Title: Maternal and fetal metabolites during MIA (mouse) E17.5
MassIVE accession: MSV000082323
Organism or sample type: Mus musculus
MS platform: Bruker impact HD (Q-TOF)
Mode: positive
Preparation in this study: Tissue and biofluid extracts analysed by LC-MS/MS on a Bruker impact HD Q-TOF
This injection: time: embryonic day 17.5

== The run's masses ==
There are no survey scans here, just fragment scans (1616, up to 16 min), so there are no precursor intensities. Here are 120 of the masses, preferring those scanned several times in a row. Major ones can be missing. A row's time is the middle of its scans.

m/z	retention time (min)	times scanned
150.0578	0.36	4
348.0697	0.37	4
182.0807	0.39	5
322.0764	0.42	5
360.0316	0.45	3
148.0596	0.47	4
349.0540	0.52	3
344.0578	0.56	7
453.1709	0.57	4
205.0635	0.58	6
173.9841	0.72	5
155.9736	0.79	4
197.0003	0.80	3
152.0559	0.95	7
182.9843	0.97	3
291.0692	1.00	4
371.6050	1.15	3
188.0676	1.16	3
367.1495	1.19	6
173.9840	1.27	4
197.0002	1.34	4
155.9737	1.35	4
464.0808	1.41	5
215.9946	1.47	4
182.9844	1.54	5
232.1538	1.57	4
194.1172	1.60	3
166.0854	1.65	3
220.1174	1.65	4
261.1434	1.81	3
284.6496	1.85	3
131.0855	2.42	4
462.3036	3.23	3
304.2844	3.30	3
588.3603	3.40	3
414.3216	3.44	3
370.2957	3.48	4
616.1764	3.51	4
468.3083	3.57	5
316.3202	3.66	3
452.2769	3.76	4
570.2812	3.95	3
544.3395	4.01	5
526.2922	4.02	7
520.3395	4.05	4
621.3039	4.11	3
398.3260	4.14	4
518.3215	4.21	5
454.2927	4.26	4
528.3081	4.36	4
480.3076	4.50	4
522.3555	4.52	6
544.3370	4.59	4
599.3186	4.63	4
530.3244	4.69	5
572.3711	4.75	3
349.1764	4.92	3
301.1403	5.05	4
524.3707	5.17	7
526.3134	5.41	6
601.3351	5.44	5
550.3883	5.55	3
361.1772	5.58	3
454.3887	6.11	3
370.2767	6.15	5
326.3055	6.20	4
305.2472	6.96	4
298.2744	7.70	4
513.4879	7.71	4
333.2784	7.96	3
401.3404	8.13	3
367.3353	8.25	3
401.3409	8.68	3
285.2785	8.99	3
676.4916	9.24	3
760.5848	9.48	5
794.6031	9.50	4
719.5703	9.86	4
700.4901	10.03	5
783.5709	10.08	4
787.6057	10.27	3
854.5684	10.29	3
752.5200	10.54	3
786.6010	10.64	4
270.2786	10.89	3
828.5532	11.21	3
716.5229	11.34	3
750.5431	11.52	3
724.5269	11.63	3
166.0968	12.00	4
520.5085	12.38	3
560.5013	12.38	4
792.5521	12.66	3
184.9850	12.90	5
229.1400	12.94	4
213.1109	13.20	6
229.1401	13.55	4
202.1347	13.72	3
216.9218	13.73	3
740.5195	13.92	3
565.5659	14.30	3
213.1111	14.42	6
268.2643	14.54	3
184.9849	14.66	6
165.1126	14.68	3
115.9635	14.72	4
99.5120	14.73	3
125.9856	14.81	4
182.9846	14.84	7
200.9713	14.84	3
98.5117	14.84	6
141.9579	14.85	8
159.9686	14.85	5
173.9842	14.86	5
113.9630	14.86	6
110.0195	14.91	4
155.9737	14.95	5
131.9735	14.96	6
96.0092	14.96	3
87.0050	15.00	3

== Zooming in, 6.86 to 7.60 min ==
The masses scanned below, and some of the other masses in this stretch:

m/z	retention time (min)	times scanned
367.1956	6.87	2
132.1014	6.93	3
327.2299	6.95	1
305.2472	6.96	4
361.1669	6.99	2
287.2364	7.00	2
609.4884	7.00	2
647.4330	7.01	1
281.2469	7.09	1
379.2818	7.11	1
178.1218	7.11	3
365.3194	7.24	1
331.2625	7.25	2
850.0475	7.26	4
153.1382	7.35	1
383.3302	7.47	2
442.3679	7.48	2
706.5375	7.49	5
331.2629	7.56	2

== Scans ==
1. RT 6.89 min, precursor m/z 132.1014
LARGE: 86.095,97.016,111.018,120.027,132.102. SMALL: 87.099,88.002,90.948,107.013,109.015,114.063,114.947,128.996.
Ion formula probably C6H14NO2+.

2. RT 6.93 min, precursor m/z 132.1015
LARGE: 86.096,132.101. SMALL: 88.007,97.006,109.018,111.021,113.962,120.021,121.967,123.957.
Ion C6H14NO2+, likely [M+H]+ of C6H13NO2; structure open.

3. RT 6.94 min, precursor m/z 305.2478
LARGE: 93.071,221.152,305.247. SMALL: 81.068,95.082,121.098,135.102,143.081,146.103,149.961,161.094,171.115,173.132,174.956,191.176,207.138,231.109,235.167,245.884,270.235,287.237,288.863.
Tentatively the lipid FA 20:4 (C20H32O2, [M+H]+).

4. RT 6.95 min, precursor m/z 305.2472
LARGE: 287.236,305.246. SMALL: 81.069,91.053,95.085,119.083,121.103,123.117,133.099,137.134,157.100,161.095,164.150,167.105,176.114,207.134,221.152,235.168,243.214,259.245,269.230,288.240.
Tentatively the lipid FA 20:4 (C20H32O2, [M+H]+).

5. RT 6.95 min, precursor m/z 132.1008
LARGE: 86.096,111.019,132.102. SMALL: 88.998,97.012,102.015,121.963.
Neutral losses: CH2O2 to 86.096. Fragments with one fitting formula: 86.096 C5H12N+. Commonly read as 86.096 (leucine or isoleucine immonium), though other structures fit.

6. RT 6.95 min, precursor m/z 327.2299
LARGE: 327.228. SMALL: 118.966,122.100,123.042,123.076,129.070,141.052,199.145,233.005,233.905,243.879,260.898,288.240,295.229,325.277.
Elutes with scan 3, and together they fit one molecule, C20H32O2, as [M+H]+ there and [M+Na]+ here. So this ion is probably C20H32NaO2+.

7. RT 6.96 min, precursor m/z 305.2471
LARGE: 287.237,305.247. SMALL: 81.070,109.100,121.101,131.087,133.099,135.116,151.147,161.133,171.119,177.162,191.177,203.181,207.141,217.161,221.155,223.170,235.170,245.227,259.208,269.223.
Composition C20H33O2+; not identified further.

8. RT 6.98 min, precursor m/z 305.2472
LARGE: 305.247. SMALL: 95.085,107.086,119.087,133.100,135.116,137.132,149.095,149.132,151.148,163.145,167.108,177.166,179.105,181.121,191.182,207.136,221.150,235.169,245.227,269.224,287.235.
Likely the lipid FA 20:4 (C20H32O2, [M+H]+). Estimated probability 0.76.
Assigned peaks: 305.247 C20H33O2+ precursor | 287.235 C20H31O+ (loss of H2O) | 269.224 C20H29+ (loss of 2 H2O) | 235.169 C15H23O2+ (loss of C5H10) | 207.136 C13H19O2+ (loss of C7H14) | 181.121 C11H17O2+ | 179.105 C11H15O2+ | 151.148 C11H19+ | 149.132 C11H17+ | 149.095 C10H13O+ | 137.132 C10H17+ | 135.116 C10H15+ | 133.100 C10H13+ | 107.086 C8H11+ | 95.085 C7H11+

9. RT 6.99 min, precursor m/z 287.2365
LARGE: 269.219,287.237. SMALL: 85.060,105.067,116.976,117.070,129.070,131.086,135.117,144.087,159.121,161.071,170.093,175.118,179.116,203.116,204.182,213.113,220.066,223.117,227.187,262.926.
Ion C20H31O+, likely [M+H]+ of C20H30O; structure open.

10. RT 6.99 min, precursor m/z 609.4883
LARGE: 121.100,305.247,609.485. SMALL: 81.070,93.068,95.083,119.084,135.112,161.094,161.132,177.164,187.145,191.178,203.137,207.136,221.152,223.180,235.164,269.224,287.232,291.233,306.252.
Appears at about the same time as scan 8, and together they fit one molecule, C20H32O2, as [M+H]+ there and [2M+H]+ here. So this ion is probably C40H65O4+.
Assigned peaks: 609.485 C40H65O4+ precursor | 305.247 C20H33O2+ | 191.178 C14H23+ | 177.164 C13H21+ | 161.132 C12H17+ | 121.100 C9H13+ | 119.084 C9H11+ | 81.070 C6H9+

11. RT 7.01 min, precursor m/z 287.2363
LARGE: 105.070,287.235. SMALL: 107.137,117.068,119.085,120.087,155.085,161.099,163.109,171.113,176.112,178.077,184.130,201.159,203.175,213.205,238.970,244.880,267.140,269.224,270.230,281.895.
Composition C20H31O+; not identified further.

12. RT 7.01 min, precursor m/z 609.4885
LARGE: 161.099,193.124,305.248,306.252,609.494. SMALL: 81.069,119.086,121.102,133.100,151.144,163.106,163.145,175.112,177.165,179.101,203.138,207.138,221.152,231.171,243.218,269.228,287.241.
Comes out with scan 8, and the two masses fit one molecule, C20H32O2, as [M+H]+ there and [2M+H]+ here. The ion is then C40H65O4+.
Assigned peaks: 305.248 C20H33O2+ | 207.138 C13H19O2+ | 133.100 C10H13+ | 119.086 C9H11+ | 81.069 C6H9+

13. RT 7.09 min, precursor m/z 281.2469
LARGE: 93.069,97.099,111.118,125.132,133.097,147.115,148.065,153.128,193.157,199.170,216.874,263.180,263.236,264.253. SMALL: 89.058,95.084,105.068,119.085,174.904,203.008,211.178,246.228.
Composition C18H33O2+; not identified further.

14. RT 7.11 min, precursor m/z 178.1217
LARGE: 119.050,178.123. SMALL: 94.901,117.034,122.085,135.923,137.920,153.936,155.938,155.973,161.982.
Ion formula probably C11H16NO+. A better scan would help confirm this.

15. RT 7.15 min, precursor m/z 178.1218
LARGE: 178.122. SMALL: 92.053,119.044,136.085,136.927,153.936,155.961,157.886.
Ion formula probably C11H16NO+. A better scan would help confirm this.

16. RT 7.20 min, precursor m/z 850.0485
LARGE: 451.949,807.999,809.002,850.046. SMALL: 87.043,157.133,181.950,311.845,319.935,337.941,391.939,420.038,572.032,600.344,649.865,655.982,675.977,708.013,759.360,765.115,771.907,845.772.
Neutral losses: C3H6 to 807.999. Fragments with one fitting formula: 157.133 C8H17N2O+.

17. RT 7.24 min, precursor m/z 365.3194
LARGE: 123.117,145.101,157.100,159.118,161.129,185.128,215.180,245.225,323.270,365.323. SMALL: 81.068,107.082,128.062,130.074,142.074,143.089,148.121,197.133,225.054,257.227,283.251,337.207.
Fragments with one fitting formula: 157.100 C12H13+, 145.101 C11H13+, 123.117 C9H15+. Candidate ion formulas, none certain: C27H41+, score 0.26.

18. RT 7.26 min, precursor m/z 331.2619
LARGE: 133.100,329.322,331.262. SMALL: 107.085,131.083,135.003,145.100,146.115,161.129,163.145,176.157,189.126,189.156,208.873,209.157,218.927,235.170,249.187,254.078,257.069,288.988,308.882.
Ion formula probably C22H35O2+.

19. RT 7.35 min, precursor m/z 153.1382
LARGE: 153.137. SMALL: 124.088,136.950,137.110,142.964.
Ion formula probably C9H17N2+.

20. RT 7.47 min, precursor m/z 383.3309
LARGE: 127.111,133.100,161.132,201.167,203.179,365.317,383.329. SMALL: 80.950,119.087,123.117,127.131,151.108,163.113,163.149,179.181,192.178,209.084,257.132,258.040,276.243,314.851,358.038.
Ion formula probably C27H43O+.

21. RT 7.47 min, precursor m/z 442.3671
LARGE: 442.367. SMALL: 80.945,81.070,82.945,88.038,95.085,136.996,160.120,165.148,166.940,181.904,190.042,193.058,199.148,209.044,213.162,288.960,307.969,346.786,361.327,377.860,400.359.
Fragments with one fitting formula: 95.085 C7H11+, 88.038 C3H6NO2+, 81.070 C6H9+.

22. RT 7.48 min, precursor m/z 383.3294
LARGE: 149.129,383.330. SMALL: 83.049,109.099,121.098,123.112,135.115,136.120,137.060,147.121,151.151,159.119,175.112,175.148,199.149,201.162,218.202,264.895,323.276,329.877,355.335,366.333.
Ion formula probably C27H43O+. A better scan would help confirm this.

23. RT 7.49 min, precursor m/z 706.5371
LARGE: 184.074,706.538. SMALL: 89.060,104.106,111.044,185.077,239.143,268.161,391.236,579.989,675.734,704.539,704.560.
Likely the lipid PC 30:0 (C38H76NO8P, [M+H]+). Estimated probability 0.74.
Assigned peaks: 706.538 C38H77NO8P+ precursor | 104.106 C5H14NO+

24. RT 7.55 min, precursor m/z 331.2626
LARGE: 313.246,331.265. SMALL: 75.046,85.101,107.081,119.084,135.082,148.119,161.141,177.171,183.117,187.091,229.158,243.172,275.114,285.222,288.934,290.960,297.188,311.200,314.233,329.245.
Fragments with one fitting formula: 107.081 C3H11N2O2+, 85.101 C6H13+.

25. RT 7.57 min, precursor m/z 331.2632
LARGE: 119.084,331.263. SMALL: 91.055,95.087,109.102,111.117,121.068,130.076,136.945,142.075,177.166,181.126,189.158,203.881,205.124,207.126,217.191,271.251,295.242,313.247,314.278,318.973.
Ion formula probably C22H35O2+.

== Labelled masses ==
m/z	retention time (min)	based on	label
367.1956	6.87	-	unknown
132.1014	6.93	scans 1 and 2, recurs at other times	probably C6H13NO2 [M+H]+ (perhaps background, or a peak's tail)
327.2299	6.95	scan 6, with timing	probably [M+Na]+ of the molecule that gives 305.2472 (likely FA 20:4)
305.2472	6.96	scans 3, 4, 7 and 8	likely FA 20:4, C20H32O2 [M+H]+
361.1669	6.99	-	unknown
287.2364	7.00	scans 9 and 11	probably C20H30O [M+H]+
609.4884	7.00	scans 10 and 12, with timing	probably [2M+H]+ of the molecule that gives 305.2472 (likely FA 20:4)
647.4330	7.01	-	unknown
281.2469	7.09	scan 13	probably C18H33O2+
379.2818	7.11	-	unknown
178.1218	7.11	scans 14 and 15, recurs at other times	tentatively C11H16NO+ (perhaps background, or a peak's tail)
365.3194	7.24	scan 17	unknown
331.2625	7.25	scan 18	tentatively C22H35O2+
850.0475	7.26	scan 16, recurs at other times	unknown (perhaps background, or a peak's tail)
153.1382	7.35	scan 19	tentatively C9H17N2+
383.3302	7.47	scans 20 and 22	tentatively C27H43O+
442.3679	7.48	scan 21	unknown
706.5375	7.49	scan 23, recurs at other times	likely PC 30:0, C38H76NO8P [M+H]+ (perhaps background, or a peak's tail)
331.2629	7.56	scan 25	tentatively C22H35O2+

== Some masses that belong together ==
- At 6.96 min, 3 masses probably come from one molecule, likely FA 20:4 (C20H32O2): 305.2472 [M+H]+, 327.2299 [M+Na]+ and 609.4884 [2M+H]+.